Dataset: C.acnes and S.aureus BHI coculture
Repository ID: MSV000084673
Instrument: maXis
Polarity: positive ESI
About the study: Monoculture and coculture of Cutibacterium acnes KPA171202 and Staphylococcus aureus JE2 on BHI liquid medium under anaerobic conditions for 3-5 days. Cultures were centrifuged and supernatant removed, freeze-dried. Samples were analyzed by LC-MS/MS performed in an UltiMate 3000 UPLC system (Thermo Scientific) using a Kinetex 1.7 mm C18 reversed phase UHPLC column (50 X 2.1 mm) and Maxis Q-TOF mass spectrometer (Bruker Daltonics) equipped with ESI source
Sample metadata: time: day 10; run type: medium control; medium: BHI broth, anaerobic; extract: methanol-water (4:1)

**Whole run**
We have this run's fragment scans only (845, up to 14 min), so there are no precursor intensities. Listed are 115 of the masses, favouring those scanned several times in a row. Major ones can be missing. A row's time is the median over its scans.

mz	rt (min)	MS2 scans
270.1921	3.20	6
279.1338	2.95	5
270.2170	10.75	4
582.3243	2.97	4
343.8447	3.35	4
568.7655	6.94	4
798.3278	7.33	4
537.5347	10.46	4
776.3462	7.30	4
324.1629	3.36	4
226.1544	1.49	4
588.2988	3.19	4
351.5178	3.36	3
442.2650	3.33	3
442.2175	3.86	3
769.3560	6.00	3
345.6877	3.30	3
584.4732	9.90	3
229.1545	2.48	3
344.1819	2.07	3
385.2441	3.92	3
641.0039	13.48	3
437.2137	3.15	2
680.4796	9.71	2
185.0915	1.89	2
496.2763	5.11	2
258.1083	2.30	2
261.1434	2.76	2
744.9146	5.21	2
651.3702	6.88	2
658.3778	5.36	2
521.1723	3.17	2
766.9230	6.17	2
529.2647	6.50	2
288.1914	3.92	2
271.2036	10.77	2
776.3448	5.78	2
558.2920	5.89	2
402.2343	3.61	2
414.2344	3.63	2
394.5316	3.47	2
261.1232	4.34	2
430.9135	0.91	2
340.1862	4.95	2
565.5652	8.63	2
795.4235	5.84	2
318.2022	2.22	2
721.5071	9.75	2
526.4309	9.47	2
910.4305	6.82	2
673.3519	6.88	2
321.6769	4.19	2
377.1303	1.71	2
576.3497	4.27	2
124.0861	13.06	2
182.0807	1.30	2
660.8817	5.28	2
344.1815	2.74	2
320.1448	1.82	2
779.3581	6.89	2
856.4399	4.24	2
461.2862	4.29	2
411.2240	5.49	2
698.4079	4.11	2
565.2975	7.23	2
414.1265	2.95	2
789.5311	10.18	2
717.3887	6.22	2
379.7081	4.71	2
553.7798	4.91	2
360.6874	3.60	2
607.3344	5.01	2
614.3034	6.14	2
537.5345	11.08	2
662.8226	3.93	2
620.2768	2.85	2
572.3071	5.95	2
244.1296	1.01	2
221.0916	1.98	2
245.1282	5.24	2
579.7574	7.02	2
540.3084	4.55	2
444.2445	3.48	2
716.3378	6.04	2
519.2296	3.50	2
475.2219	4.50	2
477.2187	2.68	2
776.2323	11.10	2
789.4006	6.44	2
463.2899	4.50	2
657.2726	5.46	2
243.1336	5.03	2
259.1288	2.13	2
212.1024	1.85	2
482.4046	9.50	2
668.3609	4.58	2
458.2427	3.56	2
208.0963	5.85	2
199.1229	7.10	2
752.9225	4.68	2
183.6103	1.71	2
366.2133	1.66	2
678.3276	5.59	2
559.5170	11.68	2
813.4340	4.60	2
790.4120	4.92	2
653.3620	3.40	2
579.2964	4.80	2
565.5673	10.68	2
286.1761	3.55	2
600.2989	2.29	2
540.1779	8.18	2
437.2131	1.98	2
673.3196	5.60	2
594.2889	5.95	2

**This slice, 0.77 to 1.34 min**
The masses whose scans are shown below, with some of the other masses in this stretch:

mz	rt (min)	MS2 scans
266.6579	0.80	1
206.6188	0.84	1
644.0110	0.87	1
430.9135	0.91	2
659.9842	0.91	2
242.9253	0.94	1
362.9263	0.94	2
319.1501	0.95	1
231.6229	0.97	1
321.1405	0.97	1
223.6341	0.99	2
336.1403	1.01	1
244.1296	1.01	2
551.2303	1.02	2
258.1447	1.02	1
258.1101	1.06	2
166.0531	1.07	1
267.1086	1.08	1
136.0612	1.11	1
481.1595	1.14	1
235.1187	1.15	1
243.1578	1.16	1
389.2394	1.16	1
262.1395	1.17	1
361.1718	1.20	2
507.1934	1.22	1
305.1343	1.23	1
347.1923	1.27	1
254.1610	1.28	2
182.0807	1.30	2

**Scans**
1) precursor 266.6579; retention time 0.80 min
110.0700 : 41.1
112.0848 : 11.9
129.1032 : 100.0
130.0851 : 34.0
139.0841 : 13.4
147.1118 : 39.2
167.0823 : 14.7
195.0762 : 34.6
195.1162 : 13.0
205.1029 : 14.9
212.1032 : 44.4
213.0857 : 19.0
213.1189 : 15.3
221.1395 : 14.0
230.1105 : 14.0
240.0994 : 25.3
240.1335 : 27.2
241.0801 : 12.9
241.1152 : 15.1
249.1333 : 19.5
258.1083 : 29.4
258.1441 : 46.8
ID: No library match. No formula scored well.

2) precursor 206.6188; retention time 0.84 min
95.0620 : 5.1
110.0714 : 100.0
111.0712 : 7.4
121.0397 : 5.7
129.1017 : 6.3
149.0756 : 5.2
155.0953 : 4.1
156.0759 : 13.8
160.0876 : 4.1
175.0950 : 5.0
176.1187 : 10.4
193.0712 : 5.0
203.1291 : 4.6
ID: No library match. No formula scored well.

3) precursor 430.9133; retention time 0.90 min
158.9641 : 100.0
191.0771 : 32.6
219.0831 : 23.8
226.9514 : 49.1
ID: Likely salt cluster ion.

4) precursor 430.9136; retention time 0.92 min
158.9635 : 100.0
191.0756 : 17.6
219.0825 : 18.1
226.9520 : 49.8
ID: Likely salt cluster ion.

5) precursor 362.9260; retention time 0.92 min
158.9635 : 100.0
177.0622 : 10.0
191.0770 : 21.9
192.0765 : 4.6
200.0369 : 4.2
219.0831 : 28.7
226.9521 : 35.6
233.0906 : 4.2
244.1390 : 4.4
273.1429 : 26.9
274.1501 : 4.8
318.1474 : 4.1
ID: Likely salt cluster ion. This scan alone may not settle the call.

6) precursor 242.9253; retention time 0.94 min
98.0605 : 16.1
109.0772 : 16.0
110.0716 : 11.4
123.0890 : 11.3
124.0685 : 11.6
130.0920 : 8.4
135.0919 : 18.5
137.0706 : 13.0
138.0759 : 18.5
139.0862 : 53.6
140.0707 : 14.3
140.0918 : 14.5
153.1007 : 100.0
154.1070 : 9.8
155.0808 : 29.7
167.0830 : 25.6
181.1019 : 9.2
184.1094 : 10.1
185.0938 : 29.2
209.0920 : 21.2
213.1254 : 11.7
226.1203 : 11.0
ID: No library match. No formula scored well.

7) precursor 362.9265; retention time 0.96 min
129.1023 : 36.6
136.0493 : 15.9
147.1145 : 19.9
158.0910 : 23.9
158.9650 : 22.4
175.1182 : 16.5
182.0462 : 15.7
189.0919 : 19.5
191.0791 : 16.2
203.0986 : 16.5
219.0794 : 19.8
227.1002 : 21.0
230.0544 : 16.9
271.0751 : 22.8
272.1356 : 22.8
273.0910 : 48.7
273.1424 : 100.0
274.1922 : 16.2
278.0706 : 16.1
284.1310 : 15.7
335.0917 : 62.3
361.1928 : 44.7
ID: Likely salt cluster ion. This scan alone may not settle the call.

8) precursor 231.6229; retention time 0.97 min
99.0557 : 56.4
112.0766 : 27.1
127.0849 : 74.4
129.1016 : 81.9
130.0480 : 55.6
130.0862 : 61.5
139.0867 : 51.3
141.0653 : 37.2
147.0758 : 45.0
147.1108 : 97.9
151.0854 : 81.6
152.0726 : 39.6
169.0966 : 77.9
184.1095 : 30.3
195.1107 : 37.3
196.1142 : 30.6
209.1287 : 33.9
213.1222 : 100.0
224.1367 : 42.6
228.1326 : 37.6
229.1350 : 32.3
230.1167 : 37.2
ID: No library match. No formula scored well.

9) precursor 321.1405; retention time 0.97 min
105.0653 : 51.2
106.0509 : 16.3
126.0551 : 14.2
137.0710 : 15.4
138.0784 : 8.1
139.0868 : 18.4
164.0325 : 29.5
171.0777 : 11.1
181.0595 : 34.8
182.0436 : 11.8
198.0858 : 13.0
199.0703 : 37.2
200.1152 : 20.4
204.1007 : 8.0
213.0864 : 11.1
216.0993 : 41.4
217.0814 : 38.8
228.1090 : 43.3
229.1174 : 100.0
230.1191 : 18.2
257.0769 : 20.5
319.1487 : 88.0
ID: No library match. No formula scored well. By mass alone: 137.0710 C7H9N2O+, 126.0551 C6H8NO2+, 105.0653 C3H9N2O2+.

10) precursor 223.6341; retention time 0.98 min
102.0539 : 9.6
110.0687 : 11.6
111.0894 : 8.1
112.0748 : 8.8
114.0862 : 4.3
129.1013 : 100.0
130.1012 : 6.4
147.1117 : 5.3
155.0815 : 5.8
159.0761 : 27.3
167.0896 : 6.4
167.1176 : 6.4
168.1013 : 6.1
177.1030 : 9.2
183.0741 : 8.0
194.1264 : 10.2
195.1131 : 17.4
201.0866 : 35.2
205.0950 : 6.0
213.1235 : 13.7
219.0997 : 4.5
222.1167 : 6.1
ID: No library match. No formula scored well.

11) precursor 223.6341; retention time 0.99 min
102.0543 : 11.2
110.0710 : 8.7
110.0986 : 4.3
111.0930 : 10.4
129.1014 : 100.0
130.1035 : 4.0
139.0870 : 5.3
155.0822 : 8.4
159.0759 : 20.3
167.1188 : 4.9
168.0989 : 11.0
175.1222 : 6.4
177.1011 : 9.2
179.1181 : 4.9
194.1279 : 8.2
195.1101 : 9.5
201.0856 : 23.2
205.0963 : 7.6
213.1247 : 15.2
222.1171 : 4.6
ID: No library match. No formula scored well.

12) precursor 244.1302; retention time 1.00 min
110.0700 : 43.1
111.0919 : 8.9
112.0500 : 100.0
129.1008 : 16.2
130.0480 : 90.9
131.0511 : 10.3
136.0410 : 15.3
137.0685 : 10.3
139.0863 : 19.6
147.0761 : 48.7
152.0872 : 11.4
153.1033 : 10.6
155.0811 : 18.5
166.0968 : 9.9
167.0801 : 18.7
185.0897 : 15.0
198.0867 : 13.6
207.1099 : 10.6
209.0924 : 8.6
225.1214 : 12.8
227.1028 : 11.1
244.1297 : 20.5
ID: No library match. No formula scored well. Losses from the precursor: NH3 to 227.1028, C2H6O to 198.0867. By mass alone: 166.0968 C8H12N3O+, 155.0811 C7H11N2O2+, 147.0761 C5H11N2O3+, 139.0863 C7H11N2O+, 112.0500 C4H6N3O+.

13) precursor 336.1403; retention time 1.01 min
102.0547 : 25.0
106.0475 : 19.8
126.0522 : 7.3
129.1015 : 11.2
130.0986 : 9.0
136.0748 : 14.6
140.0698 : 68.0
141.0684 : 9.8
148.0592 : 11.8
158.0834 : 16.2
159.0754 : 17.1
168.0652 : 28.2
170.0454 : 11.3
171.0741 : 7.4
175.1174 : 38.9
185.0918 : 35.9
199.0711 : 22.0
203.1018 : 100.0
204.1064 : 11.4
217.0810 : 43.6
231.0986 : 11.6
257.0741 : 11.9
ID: [M+H]+ of C12H21N3O8; a weak lead is Thr-Glu-Ser, CC(O)C(N)C(=O)NC(CCC(=O)O)C(=O)NC(CO)C(=O)O or something close to it. Class: Polypeptides.
Ranked candidates for C12H21N3O8 [M+H]+:
  Thr-Glu-Ser, CC(O)C(N)C(=O)NC(CCC(=O)O)C(=O)NC(CO)C(=O)O, p=37%
  other, p=63%
Fragment ions:
  102.0547 C4H8NO2+
  129.1015 C6H13N2O+
  136.0748 C8H10NO+
  140.0698 C7H10NO2+
  141.0684 C11H9+
  148.0592 C5H10NO4+
  158.0834 C10H10N2+•
  159.0754 C6H11N2O3+
  168.0652 C8H10NO3+
  185.0918 C8H13N2O3+
  199.0711 C8H11N2O4+
  203.1018 C8H15N2O4+
  217.0810 C8H13N2O5+

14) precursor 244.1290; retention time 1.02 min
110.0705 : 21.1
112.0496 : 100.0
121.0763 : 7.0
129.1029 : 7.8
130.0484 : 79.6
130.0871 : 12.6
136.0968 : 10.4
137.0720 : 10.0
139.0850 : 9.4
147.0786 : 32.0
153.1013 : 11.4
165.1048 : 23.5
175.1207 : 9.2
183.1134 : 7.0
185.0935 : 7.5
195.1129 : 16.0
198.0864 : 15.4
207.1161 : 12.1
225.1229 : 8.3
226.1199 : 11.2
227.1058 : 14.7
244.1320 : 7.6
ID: Likely Pro-Gln, NC(=O)CCC(NC(=O)C1CCCN1)C(=O)O or a close isomer (C10H17N3O4, [M+H]+). Class: Carboxylic acids and derivatives. This scan alone may not settle the call.
Ranked candidates for C10H17N3O4 [M+H]+:
  Pro-Gln, NC(=O)CCC(NC(=O)C1CCCN1)C(=O)O, p=41%
  other, p=59%
Fragment ions:
  110.0705 C5H8N3+
  112.0496 C4H6N3O+
  121.0763 C7H9N2+
  130.0484 C5H8NO3+
  136.0968 C5H14NO3+
  139.0850 C7H11N2O+
  147.0786 C8H9N3+•
  153.1013 C8H13N2O+
  198.0864 C8H12N3O3+

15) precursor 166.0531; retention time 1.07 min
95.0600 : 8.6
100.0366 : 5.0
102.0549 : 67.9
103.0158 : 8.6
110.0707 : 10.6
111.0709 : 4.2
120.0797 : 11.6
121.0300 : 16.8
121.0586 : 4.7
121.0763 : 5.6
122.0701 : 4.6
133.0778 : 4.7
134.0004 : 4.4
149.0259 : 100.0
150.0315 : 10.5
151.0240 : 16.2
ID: Ion formula probably C5H12NO3S+. This spectrum alone may not be enough to confirm it.
Ranked candidates for C5H11NO3S [M+H]+:
  Methionine sulfoxide, C[S+]([O-])CCC(N)C(=O)O, p=38%
  other, p=62%
Fragment ions:
  102.0549 C4H8NO2+
  149.0259 C5H9O3S+

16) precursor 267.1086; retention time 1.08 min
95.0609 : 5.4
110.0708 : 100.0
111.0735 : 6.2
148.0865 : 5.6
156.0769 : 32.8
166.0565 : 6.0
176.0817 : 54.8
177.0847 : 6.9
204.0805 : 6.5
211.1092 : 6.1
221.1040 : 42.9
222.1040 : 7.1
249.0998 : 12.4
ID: Ion formula probably C11H15N4O4+. This spectrum alone may not be enough to confirm it.
Ranked candidates for C11H14N4O4 [M+H]+:
  O=C1CCC(C(=O)NC(Cc2cnc[nH]2)C(=O)O)N1, p=10%
  O=C(O)CCC1NC(=O)C(Cc2cnc[nH]2)NC1=O (in silico), p=4%
  other, p=86%
Fragment ions:
  110.0708 C5H8N3+
  148.0865 C8H10N3+
  156.0769 C6H10N3O2+
  176.0817 C9H10N3O+

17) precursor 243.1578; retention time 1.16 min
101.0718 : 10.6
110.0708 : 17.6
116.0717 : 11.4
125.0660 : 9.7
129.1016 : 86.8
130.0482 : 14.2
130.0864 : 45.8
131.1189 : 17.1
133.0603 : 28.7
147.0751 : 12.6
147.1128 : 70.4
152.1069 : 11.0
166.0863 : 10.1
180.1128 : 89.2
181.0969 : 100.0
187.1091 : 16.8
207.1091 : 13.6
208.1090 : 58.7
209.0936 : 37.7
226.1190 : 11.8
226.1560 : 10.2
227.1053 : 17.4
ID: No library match. No formula scored well. By mass alone: 110.0708 C5H8N3+.

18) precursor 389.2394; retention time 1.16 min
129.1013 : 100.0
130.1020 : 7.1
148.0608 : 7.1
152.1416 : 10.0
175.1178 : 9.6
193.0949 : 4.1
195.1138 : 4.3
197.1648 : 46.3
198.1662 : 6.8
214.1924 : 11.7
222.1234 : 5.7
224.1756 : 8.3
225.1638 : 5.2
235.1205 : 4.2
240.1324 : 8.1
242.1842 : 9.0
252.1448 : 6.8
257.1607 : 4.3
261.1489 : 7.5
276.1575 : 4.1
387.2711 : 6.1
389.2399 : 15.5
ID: C17H33N4O6+; most likely C17H32N4O6 as [M+H]+. No structure assigned. Class: Polypeptides.
Ranked candidates for C17H32N4O6 [M+H]+:
  Lys-Leu-Glu, CC(C)CC(NC(=O)C(N)CCCCN)C(=O)NC(CCC(=O)O)C(=O)O, p=8%
  Lys-Ile-Glu, CCC(C)C(NC(=O)C(N)CCCCN)C(=O)NC(CCC(=O)O)C(=O)O, p=6%
  other, p=86%
Fragment ions:
  129.1013 C6H13N2O+
  175.1178 C6H15N4O2+
  197.1648 C11H21N2O+
  224.1756 C12H22N3O+
  240.1324 C11H18N3O3+
  242.1842 C12H24N3O2+
  276.1575 C16H22NO3+
  389.2399 C17H33N4O6+ precursor

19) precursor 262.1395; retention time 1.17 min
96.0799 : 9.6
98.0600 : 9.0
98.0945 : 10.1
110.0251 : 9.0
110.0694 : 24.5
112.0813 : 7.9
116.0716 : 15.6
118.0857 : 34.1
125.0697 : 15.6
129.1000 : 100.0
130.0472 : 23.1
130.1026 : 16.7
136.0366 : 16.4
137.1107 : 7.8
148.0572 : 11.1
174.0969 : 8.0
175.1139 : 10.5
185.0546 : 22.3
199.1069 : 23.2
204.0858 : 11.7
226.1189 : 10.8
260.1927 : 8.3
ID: Ion formula probably C10H20N3O5+. Another ion of the same compound would help confirm this.

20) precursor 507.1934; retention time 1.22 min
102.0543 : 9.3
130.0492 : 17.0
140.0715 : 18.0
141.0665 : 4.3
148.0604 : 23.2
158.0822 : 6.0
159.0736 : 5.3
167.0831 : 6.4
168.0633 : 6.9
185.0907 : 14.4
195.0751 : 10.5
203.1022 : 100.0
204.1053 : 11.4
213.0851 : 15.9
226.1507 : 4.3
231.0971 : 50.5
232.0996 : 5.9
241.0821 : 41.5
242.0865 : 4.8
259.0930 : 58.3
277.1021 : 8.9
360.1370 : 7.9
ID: C19H31N4O12+; most likely C19H30N4O12 as [M+H]+. No structure assigned.
Ranked candidates for C19H30N4O12 [M+H]+:
  CC(O)C(N)C(=O)NC(CCC(=O)O)C(=O)NC(CCC(=O)O)C(=O)NC(CCC(=O)O)C(=O)O (in silico), p=13%
  other, p=87%
Fragment ions:
  102.0543 C4H8NO2+
  130.0492 C5H8NO3+
  148.0604 C5H10NO4+
  185.0907 C8H13N2O3+
  195.0751 C9H11N2O3+
  203.1022 C8H15N2O4+
  213.0851 C9H13N2O4+
  231.0971 C9H15N2O5+
  259.0930 C13H13N3O3+•
  277.1021 C10H17N2O7+
  360.1370 C14H22N3O8+

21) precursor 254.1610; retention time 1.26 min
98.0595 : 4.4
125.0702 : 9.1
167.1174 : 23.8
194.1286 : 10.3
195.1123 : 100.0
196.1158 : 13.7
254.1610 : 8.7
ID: [M+H]+ of C11H19N5O2; a weak lead is Verpacamide A, NC(N)=NCCCC1NC(=O)C2CCCN2C1=O or something close to it. Class: Carboxylic acids and derivatives.
Fragment ions:
  98.0595 C5H8NO+
  125.0702 C6H9N2O+
  167.1174 C9H15N2O+
  194.1286 C10H16N3O+
  195.1123 C10H15N2O2+
  254.1610 C11H20N5O2+ precursor

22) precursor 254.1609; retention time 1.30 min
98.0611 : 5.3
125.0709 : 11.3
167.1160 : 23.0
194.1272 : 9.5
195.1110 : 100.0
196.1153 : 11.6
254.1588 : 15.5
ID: [M+H]+ of C11H19N5O2; a weak lead is Verpacamide A, NC(N)=NCCCC1NC(=O)C2CCCN2C1=O or something close to it. Class: Carboxylic acids and derivatives.
Fragment ions:
  125.0709 C6H9N2O+
  167.1160 C7H13N5+•
  194.1272 C10H16N3O+
  195.1110 C10H15N2O2+
  254.1588 C11H20N5O2+ precursor

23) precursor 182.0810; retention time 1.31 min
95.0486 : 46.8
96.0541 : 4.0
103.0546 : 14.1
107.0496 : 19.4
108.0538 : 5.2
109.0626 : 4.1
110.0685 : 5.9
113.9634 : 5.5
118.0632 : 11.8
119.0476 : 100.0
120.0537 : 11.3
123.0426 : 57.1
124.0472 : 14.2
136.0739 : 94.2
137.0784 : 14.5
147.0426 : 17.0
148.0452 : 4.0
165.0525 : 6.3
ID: Ion formula probably C9H12NO3+. This spectrum alone may not be enough to confirm it.

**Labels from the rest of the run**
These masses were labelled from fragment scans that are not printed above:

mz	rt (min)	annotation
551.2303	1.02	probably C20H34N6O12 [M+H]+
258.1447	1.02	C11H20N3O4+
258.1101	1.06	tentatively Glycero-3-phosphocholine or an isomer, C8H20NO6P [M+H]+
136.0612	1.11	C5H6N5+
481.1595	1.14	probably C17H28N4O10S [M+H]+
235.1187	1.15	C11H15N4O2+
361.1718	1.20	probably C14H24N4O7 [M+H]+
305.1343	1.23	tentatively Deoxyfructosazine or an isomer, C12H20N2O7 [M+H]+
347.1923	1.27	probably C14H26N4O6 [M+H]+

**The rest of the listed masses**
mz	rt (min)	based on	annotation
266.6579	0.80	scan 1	unassigned
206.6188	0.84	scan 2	unassigned
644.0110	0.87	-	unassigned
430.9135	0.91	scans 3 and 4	probably a salt cluster ion
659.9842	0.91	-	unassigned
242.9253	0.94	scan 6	unassigned
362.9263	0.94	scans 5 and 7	probably a salt cluster ion
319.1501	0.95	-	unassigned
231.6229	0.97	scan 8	unassigned
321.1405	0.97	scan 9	unassigned
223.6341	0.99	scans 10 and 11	unassigned
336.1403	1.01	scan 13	tentatively Thr-Glu-Ser or an isomer, C12H21N3O8 [M+H]+
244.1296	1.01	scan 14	likely Pro-Gln or an isomer, C10H17N3O4 [M+H]+
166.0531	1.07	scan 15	tentatively C5H12NO3S+
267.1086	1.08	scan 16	tentatively C11H15N4O4+
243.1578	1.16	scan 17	unassigned
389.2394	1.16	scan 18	probably C17H32N4O6 [M+H]+
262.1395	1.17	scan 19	tentatively C10H20N3O5+
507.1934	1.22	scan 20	probably C19H30N4O12 [M+H]+
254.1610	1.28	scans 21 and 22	tentatively Verpacamide A or an isomer, C11H19N5O2 [M+H]+
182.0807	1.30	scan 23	tentatively C9H12NO3+